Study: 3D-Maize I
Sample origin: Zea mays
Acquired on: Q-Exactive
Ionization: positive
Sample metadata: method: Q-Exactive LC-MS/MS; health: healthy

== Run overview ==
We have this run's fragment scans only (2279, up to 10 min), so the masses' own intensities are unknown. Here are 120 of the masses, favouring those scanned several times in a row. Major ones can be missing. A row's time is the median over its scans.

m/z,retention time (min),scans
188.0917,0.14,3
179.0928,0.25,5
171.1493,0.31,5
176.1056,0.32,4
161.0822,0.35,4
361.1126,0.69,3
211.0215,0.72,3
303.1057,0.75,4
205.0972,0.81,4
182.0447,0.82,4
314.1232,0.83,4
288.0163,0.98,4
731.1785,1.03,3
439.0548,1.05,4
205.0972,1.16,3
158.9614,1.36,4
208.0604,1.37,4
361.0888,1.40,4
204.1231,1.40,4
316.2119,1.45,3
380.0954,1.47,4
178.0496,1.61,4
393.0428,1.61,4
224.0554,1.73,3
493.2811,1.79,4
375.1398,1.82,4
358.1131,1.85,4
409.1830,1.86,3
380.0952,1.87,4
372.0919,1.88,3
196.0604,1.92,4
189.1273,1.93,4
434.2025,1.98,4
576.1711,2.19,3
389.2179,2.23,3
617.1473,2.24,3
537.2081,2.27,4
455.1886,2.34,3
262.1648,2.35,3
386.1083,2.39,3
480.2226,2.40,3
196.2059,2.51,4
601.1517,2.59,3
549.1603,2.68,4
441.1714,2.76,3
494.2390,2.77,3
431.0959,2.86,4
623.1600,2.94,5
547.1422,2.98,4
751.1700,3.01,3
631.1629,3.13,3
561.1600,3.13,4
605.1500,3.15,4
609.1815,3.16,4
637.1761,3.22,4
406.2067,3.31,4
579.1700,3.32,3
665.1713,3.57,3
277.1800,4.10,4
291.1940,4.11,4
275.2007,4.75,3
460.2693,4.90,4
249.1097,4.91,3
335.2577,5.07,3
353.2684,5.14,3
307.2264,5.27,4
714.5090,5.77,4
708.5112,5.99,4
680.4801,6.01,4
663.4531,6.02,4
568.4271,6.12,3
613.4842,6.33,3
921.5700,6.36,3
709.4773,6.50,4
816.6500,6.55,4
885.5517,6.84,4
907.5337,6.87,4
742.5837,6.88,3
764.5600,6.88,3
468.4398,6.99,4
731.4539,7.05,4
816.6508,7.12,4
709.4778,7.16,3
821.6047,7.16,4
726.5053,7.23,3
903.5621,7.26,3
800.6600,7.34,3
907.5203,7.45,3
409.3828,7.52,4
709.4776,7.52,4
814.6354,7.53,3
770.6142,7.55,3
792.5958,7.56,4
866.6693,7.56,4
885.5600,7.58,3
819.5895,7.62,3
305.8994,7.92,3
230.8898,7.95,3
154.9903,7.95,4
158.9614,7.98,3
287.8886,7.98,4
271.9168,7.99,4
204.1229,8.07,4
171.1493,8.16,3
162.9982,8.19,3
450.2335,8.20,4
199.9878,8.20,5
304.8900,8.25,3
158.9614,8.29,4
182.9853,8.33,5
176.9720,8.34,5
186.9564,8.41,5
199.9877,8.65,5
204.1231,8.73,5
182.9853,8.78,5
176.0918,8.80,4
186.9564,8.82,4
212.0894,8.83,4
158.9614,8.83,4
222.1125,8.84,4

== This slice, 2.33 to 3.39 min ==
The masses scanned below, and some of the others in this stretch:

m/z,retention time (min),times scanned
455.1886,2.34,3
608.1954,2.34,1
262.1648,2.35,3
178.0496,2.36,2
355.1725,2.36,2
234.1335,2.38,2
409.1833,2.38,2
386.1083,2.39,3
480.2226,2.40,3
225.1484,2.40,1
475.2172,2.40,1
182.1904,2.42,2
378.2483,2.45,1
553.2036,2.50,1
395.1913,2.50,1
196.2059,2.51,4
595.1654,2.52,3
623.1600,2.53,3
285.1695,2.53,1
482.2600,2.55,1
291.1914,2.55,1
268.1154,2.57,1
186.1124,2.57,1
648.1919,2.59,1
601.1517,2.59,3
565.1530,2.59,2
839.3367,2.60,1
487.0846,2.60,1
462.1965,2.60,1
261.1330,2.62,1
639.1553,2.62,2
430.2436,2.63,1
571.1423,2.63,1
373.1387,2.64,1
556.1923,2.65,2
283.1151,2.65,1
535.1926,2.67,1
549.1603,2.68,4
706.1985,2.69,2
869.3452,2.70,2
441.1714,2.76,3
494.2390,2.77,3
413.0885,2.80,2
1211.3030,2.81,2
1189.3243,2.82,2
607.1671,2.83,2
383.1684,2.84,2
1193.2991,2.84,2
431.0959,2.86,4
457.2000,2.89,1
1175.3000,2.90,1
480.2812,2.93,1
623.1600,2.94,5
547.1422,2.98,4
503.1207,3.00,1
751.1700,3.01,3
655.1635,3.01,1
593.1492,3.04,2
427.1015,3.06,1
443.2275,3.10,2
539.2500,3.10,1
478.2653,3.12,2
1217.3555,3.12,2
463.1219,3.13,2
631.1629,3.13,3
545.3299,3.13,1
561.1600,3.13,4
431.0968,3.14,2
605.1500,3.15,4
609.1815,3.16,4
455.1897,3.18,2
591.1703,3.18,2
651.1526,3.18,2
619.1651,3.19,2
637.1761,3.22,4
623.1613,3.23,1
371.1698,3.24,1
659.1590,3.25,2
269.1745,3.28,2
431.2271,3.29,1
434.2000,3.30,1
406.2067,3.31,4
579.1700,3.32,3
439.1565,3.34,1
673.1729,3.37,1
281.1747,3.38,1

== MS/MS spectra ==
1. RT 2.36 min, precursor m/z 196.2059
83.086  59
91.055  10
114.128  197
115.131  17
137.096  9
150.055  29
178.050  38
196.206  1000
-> [M+H]+ of C13H25N, probably N,N-Dicyclohexylmethylamine, CN(C1CCCCC1)C1CCCCC1. Confidence 0.78. Class: Organonitrogen compounds.
Fragment ions: 83.086: C6H11+ (piece *C1CCCCC1); 114.128: C7H16N+ (piece *N(C)C1CCCCC1); 196.206: precursor
Possible structures for C13H25N [M+H]+ (probability): N,N-Dicyclohexylmethylamine, CN(C1CCCCC1)C1CCCCC1, p=78%; N-hept-6-enylcyclohexanamine, C=CCCCCCNC1CCCCC1, p=16%; something else, p=6%

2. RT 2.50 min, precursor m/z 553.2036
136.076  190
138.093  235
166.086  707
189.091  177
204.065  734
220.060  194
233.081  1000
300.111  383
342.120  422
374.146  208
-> Fragments with one fitting formula: 136.076 C8H10NO+. Formula candidates: C25H33N2O12+ 0.11. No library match.

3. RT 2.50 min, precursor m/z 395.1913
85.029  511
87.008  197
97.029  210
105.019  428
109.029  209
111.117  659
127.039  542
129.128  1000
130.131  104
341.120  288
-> Ion C17H31O10+, likely [M+H]+ of C17H30O10; structure open. Confidence 0.95. Class: Fatty Acyls.
Fragment ions: 85.029: C4H5O2+; 87.008: C3H3O3+; 97.029: C5H5O2+; 105.019: C3H5O4+; 109.029: C6H5O2+; 111.117: C8H15+; 127.039: C6H7O3+; 129.128: C8H17O+

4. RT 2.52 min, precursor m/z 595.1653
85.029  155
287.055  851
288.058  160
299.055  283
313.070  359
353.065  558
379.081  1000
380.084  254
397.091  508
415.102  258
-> Composition C27H31O15+; not identified further. Confidence 1.00.
Fragment ions: 85.029: C4H5O2+; 287.055: C15H11O6+; 299.055: C16H11O6+; 313.070: C17H13O6+; 353.065: C19H13O7+; 397.091: C21H17O8+; 415.102: C21H19O9+

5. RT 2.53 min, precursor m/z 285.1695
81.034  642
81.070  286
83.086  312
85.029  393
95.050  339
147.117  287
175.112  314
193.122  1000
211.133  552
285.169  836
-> Ion C15H25O5+, likely [M+H]+ of C15H24O5; structure open. Confidence 0.71.
Fragment ions: 81.034: C5H5O+; 81.070: C6H9+; 83.086: C6H11+; 85.029: C4H5O2+; 95.050: C6H7O+; 147.117: C11H15+; 175.112: C12H15O+; 193.122: C12H17O2+; 211.133: C12H19O3+; 285.169: precursor
Possible structures for C15H24O5 [M+H]+ (probability): O=C(CCCCCCCc1ccco1)OCC(O)CO (in silico), p=11%; CCC=CCC1C(=O)CCC1CC(=O)OCC(O)CO, p=10%; something else, p=79%

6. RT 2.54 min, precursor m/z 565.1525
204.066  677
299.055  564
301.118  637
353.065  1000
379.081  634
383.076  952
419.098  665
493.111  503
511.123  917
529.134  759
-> Ion C26H29O14+, likely [M+H]+ of C26H28O14; structure open. Confidence 0.98. Class: Flavonoids.
Fragment ions: 299.055: C16H11O6+; 353.065: C19H13O7+; 383.076: C20H15O8+; 419.098: C20H19O10+; 511.123: C26H23O11+; 529.134: C26H25O12+

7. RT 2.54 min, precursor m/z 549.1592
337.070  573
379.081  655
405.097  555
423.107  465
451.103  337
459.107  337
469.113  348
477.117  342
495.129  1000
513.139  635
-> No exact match. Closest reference: Isoviolanthin, CC1OC(c2c(O)c(C3OC(CO)C(O)C(O)C3O)c3oc(-c4ccc(O)cc4)cc(=O)c3c2O)C(O)C(O)C1O ([M+H]+ 579.1708), shifted by -30.0106 (-CH2O). (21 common, 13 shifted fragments) Ion C26H29O13+, neutral C26H28O13. Treat the relationship as a lead only.
Fragment ions: 337.070: C19H13O6+; 405.097: C23H17O7+; 423.107: C23H19O8+; 451.103: C24H19O9+; 459.107: C26H19O8+; 469.113: C24H21O10+; 477.117: C26H21O9+; 495.129: C26H23O10+; 513.139: C26H25O11+

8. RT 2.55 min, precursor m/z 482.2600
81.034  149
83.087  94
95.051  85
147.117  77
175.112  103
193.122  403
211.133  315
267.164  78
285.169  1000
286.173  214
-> Ion C21H40NO11+, likely [M+NH4]+ of C21H36O11; structure open. Confidence 0.97.
Fragment ions: 81.034: C5H5O+; 147.117: C11H15+; 175.112: C12H15O+; 193.122: C12H17O2+; 211.133: C12H19O3+; 285.169: C15H25O5+

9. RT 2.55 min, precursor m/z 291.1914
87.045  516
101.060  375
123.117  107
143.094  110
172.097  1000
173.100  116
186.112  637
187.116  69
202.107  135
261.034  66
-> Fragments with one fitting formula: 123.117 C9H15+, 101.060 C5H9O2+, 87.045 C4H7O2+. Formula candidates: C13H27N2O5+ 0.46. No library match.

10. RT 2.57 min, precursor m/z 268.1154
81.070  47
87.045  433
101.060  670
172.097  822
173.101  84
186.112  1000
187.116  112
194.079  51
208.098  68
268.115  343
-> Ion C11H19NNaO5+, likely [M+Na]+ of C11H19NO5; structure open. Confidence 0.84. Class: Carboxylic acids and derivatives. This ion alone may not settle the call.
Fragment ions: 81.070: C6H9+; 87.045: C4H7O2+; 101.060: C5H9O2+; 172.097: C8H14NO3+; 186.112: C9H16NO3+; 194.079: C8H13NNaO3+; 208.098: C11H14NO3+; 268.115: precursor

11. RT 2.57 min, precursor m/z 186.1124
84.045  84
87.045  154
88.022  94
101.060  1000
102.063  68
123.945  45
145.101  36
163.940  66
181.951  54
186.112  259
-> Best ion formula, uncertain: C9H16NO3+. Confidence 0.78.
Fragment ions: 84.045: C4H6NO+; 87.045: C4H7O2+; 101.060: C5H9O2+; 186.112: precursor

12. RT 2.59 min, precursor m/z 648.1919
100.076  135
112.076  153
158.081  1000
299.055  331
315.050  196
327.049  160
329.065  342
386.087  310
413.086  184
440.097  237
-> Fragments with one fitting formula: 112.076 C6H10NO+, 100.076 C5H10NO+. No formula scored well. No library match.

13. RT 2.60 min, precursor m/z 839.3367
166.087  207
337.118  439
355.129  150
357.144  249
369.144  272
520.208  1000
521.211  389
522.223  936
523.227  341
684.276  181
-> Best ion formula, uncertain: C41H51N4O15+. Confidence 0.72.
Fragment ions: 166.087: C9H12NO2+; 337.118: C19H17N2O4+; 355.129: C19H19N2O5+; 357.144: C19H21N2O5+; 369.144: C20H21N2O5+; 520.208: C28H30N3O7+; 522.223: C28H32N3O7+; 684.276: C34H42N3O12+

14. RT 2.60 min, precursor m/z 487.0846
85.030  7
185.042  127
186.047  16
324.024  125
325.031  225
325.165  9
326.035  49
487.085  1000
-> [M+Na]+ of C21H20O12; a weak lead is Hyperoside, O=c1c(OC2OC(CO)C(O)C(O)C2O)c(-c2ccc(O)c(O)c2)oc2cc(O)cc(O)c12 or something close to it. Confidence 0.63. Class: Flavonoids.
Fragment ions: 185.042: C6H10NaO5+; 324.024: C15H9NaO7+•; 325.031: C15H10NaO7+; 487.085: precursor

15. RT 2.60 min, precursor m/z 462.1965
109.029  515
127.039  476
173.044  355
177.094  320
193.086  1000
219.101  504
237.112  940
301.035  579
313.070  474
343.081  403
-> Ion C20H32NO11+, likely [M+NH4]+ of C20H28O11; structure open. Confidence 0.86.
Fragment ions: 109.029: C6H5O2+; 127.039: C6H7O3+; 173.044: C7H9O5+; 193.086: C11H13O3+; 219.101: C13H15O3+; 237.112: C13H17O4+

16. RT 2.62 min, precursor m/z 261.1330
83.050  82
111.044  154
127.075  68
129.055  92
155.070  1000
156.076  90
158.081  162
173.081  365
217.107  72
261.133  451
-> [M+H]+ of C12H20O6; best candidate, uncertain: 1,4,7,10-tetraoxacyclohexadecane-11,16-dione, O=C1CCCCC(=O)OCCOCCOCCO1. Confidence 0.53.
Fragment ions: 83.050: C5H7O+; 111.044: C6H7O2+; 127.075: C7H11O2+; 129.055: C6H9O3+; 155.070: C8H11O3+; 173.081: C8H13O4+; 217.107: C10H17O5+; 261.133: precursor
Possible structures for C12H20O6 [M+H]+ (probability): 1,4,7,10-tetraoxacyclohexadecane-11,16-dione, O=C1CCCCC(=O)OCCOCCOCCO1, p=53%; something else, p=47%

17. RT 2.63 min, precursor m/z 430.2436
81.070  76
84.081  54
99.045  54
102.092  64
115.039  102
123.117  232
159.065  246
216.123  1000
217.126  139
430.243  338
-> [M+H]+ of C21H35NO8, probably COC(=O)CCC(=O)OCCN1C(C)(C)CC(OC(=O)CCC(=O)OC)CC1(C)C. Confidence 0.78. Class: Carboxylic acids and derivatives.
Fragment ions: 81.070: C6H9+; 84.081: C5H10N+ tetrahydropyridinium (piperidine type); 99.045: C5H7O2+; 102.092: C5H12NO+; 115.039: C5H7O3+ (piece *C(=O)CCC(=O)OC); 123.117: C9H15+; 159.065: C7H11O4+ (piece *CCOC(=O)CCC(=O)OC); 216.123: C10H18NO4+; 430.243: precursor
Possible structures for C21H35NO8 [M+H]+ (probability): COC(=O)CCC(=O)OCCN1C(C)(C)CC(OC(=O)CCC(=O)OC)CC1(C)C, p=78%; something else, p=22%

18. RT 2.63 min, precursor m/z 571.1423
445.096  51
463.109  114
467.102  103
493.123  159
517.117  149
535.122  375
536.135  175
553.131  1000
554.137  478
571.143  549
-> Comes out with scan 7, and the two masses fit one molecule, C26H28O13, as [M+H]+ there and [M+Na]+ here. That would make the ion C26H28NaO13+.
Fragment ions: 445.096: C16H22NaO13+; 553.131: C26H26NaO12+; 571.143: precursor

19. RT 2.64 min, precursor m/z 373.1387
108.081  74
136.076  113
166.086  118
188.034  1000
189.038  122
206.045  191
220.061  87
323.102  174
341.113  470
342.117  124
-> Ion C19H21N2O6+, likely [M+H]+ of C19H20N2O6; structure open. Confidence 0.74.
Fragment ions: 108.081: C7H10N+; 136.076: C8H10NO+; 166.086: C9H12NO2+; 188.034: C10H6NO3+; 206.045: C10H8NO4+; 220.061: C11H10NO4+; 323.102: C18H15N2O4+; 341.113: C18H17N2O5+

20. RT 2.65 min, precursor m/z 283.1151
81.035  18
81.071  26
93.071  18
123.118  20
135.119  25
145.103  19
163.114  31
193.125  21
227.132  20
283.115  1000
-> Comes out with scan 16, and together they fit one molecule, C12H20O6, as [M+H]+ there and [M+Na]+ here. So this ion is probably C12H20NaO6+.

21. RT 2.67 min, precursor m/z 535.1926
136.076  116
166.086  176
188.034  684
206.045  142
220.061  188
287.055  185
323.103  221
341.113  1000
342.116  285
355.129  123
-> Precursor loses C6H12O6 to 355.129. Fragments with one fitting formula: 136.076 C8H10NO+. Formula candidates: C25H31N2O11+ 0.29. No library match.

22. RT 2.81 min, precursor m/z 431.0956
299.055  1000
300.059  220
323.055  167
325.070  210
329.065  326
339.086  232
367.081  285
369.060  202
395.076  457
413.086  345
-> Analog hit: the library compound | O=C1c2c(O)cc(O)cc2OC(c2ccc(O)c(OC3OC(CO)C(O)C(O)C3O)c2)C1O | [M+H-H2O]+ | delta -18.0106 | -H2O. (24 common, 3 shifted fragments) Ion formula C21H19O10+. Treat the relationship as a lead only.
Fragment ions: 299.055: C16H11O6+; 325.070: C18H13O6+; 329.065: C17H13O7+; 339.086: C19H15O6+; 367.081: C20H15O7+; 395.076: C21H15O8+; 413.086: C21H17O9+

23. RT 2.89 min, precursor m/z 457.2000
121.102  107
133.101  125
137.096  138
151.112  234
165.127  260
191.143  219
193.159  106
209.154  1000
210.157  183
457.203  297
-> Fragments with one fitting formula: 133.101 C10H13+, 121.102 C9H13+. No formula scored well. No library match.

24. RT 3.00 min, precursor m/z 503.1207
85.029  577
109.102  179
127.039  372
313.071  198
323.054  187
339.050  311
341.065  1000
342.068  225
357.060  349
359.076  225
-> Best ion formula, uncertain: C24H23O12+. Confidence 0.62.
Fragment ions: 85.029: C4H5O2+; 109.102: C8H13+; 127.039: C6H7O3+; 313.071: C17H13O6+; 339.050: C18H11O7+; 341.065: C18H13O7+; 357.060: C18H13O8+; 359.076: C18H15O8+

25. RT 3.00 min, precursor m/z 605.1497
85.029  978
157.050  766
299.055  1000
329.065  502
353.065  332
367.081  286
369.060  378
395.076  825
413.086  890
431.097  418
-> Ion C28H29O15+, likely [M+H]+ of C28H28O15; structure open. Confidence 0.79. Class: Flavonoids.
Fragment ions: 85.029: C4H5O2+; 157.050: C7H9O4+; 299.055: C16H11O6+; 329.065: C17H13O7+; 353.065: C19H13O7+; 367.081: C20H15O7+; 369.060: C19H13O8+; 395.076: C21H15O8+; 413.086: C21H17O9+; 431.097: C21H19O10+

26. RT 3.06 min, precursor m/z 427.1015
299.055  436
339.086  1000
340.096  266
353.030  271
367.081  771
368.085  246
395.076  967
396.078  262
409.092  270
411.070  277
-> Composition C22H19O9+; not identified further. Possibly formed in the source. Confidence 0.94.
Fragment ions: 299.055: C16H11O6+; 339.086: C19H15O6+; 340.096: C19H16O6+•; 367.081: C20H15O7+; 395.076: C21H15O8+; 409.092: C22H17O8+

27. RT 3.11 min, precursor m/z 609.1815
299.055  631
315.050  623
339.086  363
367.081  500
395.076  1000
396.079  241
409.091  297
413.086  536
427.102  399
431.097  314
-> Level 3: C28H32O15 | [M+H]+ | Diosmin or isomer | CC1OC(OCC2OC(Oc3cc(O)c4c(=O)cc(-c5ccc(OC)c(O)c5)oc4c3)C(O)C(O)C2O)C(O)C(O)C1O. Class: Flavonoids.
Fragment ions: 339.086: C19H15O6+; 367.081: C20H15O7+; 413.086: C21H17O9+; 431.097: C21H19O10+

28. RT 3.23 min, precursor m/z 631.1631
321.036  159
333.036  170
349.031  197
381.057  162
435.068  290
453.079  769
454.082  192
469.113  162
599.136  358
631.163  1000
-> Appears at about the same time as scan 27, and together they fit one molecule, C28H32O15, as [M+H]+ there and [M+Na]+ here. That would make the ion C28H32NaO15+.
Fragment ions: 321.036: C16H10NaO6+; 333.036: C17H10NaO6+; 349.031: C17H10NaO7+; 381.057: C18H14NaO8+; 435.068: C21H16NaO9+; 453.079: C21H18NaO10+; 469.113: C22H22NaO10+; 599.136: C27H28NaO14+; 631.163: precursor

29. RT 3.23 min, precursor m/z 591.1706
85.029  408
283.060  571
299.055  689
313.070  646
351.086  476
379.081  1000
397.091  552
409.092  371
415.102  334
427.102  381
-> Comes out with scan 27, and the two masses fit one molecule, C28H32O15, as [M+H]+ there and [M+H-H2O]+ here. That would make the ion C28H31O14+.
Fragment ions: 85.029: C4H5O2+; 283.060: C16H11O5+; 299.055: C16H11O6+; 313.070: C17H13O6+; 351.086: C20H15O6+; 379.081: C21H15O7+; 397.091: C21H17O8+; 409.092: C22H17O8+; 415.102: C21H19O9+; 427.102: C22H19O9+

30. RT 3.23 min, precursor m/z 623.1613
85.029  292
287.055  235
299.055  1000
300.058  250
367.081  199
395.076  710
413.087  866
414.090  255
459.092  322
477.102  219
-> Ion C28H31O16+, likely [M+H]+ of C28H30O16; structure open. Confidence 0.95.
Fragment ions: 85.029: C4H5O2+; 287.055: C15H11O6+; 299.055: C16H11O6+; 367.081: C20H15O7+; 395.076: C21H15O8+; 413.087: C21H17O9+; 459.092: C22H19O11+; 477.102: C22H21O12+

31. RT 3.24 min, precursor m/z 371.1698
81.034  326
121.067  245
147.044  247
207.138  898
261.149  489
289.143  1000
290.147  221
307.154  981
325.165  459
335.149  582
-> Composition C18H27O8+; not identified further. Confidence 0.98.
Fragment ions: 81.034: C5H5O+; 147.044: C9H7O2+; 207.138: C13H19O2+; 261.149: C16H21O3+; 289.143: C17H21O4+; 307.154: C17H23O5+; 325.165: C17H25O6+; 335.149: C18H23O6+

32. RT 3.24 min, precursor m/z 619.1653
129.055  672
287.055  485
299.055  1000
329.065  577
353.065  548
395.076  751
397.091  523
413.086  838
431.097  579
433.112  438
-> Ion C29H31O15+, likely [M+H]+ of C29H30O15; structure open. Confidence 0.96. Class: Flavonoids.
Fragment ions: 129.055: C6H9O3+; 287.055: C15H11O6+; 299.055: C16H11O6+; 329.065: C17H13O7+; 353.065: C19H13O7+; 395.076: C21H15O8+; 397.091: C21H17O8+; 413.086: C21H17O9+; 431.097: C21H19O10+; 433.112: C21H21O10+
Possible structures for C29H30O15 [M+H]+ (probability): CC(=O)OC1C(O)C(C)OC(OC2C(=O)C(O)C(C)OC2c2c(O)cc3oc(-c4ccc(O)c(O)c4)cc(=O)c3c2O)C1O (in silico), p=12%; CC(=O)OC1C(C)OC(OC2C(=O)C(O)C(C)OC2c2c(O)cc3oc(-c4ccc(O)c(O)c4)cc(=O)c3c2O)C(O)C1O (in silico), p=3%; something else, p=85%

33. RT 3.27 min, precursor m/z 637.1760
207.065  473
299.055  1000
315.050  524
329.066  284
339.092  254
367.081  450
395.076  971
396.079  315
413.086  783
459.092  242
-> Ion C29H33O16+, likely [M+H]+ of C29H32O16; structure open. Confidence 0.99.
Fragment ions: 207.065: C11H11O4+; 299.055: C16H11O6+; 315.050: C16H11O7+; 329.066: C17H13O7+; 339.092: C12H19O11+; 367.081: C20H15O7+; 395.076: C21H15O8+; 413.086: C21H17O9+; 459.092: C22H19O11+

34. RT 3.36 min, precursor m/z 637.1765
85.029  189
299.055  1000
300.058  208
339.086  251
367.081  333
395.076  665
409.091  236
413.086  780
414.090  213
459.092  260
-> Ion C29H33O16+, likely [M+H]+ of C29H32O16; structure open. Confidence 0.99.
Fragment ions: 85.029: C4H5O2+; 299.055: C16H11O6+; 339.086: C19H15O6+; 367.081: C20H15O7+; 395.076: C21H15O8+; 409.091: C22H17O8+; 413.086: C21H17O9+; 459.092: C22H19O11+

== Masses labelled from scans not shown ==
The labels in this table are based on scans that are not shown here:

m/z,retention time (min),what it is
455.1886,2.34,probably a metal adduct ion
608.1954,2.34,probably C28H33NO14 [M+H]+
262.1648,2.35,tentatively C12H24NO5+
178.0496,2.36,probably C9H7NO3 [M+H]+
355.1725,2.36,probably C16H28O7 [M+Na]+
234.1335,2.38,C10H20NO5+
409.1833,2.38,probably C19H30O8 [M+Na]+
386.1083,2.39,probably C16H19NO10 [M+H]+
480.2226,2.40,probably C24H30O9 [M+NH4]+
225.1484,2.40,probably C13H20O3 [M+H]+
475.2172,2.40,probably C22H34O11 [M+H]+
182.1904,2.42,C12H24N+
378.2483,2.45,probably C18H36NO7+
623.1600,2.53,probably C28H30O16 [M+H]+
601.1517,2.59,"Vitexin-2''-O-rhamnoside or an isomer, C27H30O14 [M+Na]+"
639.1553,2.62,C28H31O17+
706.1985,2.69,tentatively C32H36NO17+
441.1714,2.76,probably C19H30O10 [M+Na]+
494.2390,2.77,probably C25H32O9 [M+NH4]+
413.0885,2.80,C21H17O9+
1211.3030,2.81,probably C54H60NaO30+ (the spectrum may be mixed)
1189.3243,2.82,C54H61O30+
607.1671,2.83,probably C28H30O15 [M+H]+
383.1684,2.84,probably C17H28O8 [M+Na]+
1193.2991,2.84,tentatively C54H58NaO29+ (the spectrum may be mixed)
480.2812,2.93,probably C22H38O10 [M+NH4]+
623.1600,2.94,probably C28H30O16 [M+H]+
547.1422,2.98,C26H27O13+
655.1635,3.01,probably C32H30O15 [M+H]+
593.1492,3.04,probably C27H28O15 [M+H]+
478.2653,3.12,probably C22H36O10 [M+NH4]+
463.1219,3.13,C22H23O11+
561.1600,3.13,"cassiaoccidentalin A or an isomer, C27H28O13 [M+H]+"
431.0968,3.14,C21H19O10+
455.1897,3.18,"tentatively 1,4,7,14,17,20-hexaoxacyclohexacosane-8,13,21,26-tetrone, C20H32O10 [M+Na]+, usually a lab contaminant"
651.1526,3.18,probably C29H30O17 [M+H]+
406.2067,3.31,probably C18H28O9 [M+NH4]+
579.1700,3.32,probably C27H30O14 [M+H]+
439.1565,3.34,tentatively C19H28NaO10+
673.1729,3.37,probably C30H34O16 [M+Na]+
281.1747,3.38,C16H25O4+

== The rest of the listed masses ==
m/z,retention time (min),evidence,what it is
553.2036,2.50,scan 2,unknown
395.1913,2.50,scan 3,probably C17H30O10 [M+H]+
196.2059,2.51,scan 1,"likely N,N-Dicyclohexylmethylamine, C13H25N [M+H]+, usually a lab contaminant"
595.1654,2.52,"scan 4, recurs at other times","C27H31O15+ (perhaps background, or a peak's tail)"
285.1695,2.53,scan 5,probably C15H24O5 [M+H]+
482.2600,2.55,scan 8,probably C21H36O11 [M+NH4]+
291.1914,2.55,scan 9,unknown
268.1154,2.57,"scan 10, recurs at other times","probably C11H19NO5 [M+Na]+ (perhaps background, or a peak's tail)"
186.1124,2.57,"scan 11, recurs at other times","tentatively C9H16NO3+ (perhaps background, or a peak's tail)"
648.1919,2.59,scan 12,unknown
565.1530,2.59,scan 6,probably C26H28O14 [M+H]+
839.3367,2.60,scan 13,tentatively C41H51N4O15+
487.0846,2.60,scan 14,"tentatively Hyperoside or an isomer, C21H20O12 [M+Na]+"
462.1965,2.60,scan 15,probably C20H28O11 [M+NH4]+
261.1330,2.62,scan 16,"tentatively 1,4,7,10-tetraoxacyclohexadecane-11,16-dione, C12H20O6 [M+H]+, usually a lab contaminant"
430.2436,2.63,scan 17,"likely COC(=O)CCC(=O)OCCN1C(C)(C)CC(OC(=O)CCC(=O)OC)CC1(C)C, C21H35NO8 [M+H]+, usually a lab contaminant"
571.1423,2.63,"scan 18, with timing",probably [M+Na]+ of the molecule that gives 549.1603 (C26H28O13)
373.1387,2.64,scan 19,probably C19H20N2O6 [M+H]+
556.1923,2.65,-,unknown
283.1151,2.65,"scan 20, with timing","probably [M+Na]+ of the molecule that gives 261.1330 (tentatively 1,4,7,10-tetraoxacyclohexadecane-11,16-dione), usually a lab contaminant"
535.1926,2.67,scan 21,unknown
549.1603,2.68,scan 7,probably C26H28O13 [M+H]+
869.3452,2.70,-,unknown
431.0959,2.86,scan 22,C21H19O10+
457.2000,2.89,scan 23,unknown
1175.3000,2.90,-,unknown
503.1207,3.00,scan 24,tentatively C24H23O12+
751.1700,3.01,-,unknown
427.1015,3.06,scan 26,probably C22H19O9+
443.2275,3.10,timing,probably [M+H-H2O]+ of the molecule that gives 478.2653 (C22H36O10)
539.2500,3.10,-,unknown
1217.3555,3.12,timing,probably [2M+H]+ of the molecule that gives 609.1815 (tentatively Diosmin or an isomer)
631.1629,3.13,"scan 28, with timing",probably [M+Na]+ of the molecule that gives 609.1815 (tentatively Diosmin or an isomer)
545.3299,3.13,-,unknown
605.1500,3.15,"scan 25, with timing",probably [M+H-H2O]+ of the molecule that gives 623.1613 (C28H30O16)
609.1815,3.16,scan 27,"tentatively Diosmin or an isomer, C28H32O15 [M+H]+"
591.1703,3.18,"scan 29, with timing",probably [M+H-H2O]+ of the molecule that gives 609.1815 (tentatively Diosmin or an isomer)
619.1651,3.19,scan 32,probably C29H30O15 [M+H]+
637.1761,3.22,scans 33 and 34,probably C29H32O16 [M+H]+
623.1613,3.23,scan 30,probably C28H30O16 [M+H]+
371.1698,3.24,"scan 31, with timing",probably [M+H-H2O]+ of the molecule that gives 406.2067 (C18H28O9)
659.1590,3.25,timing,probably [M+Na]+ of the molecule that gives 637.1761 (C29H32O16)
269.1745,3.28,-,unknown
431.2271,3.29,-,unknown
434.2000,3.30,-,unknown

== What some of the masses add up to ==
- At 2.62 min, 2 masses probably come from one molecule, tentatively 1,4,7,10-tetraoxacyclohexadecane-11,16-dione (C12H20O6), usually a lab contaminant: 261.1330 [M+H]+ and 283.1151 [M+Na]+.
- At 2.68 min, 2 masses probably come from one molecule, C26H28O13: 549.1603 [M+H]+ and 571.1423 [M+Na]+.
- At 3.12 min, 2 masses probably come from one molecule, C22H36O10: 478.2653 [M+NH4]+ and 443.2275 [M+H-H2O]+.
- At 3.16 min, 4 masses probably come from one molecule, tentatively Diosmin or an isomer (C28H32O15): 609.1815 [M+H]+, 631.1629 [M+Na]+, 591.1703 [M+H-H2O]+ and 1217.3555 [2M+H]+.
- At 3.22 min, 2 masses probably come from one molecule, C29H32O16: 637.1761 [M+H]+ and 659.1590 [M+Na]+.
- At 3.23 min, 2 masses probably come from one molecule, C28H30O16: 623.1613 [M+H]+ and 605.1500 [M+H-H2O]+.
- At 3.31 min, 2 masses probably come from one molecule, C18H28O9: 406.2067 [M+NH4]+ and 371.1698 [M+H-H2O]+.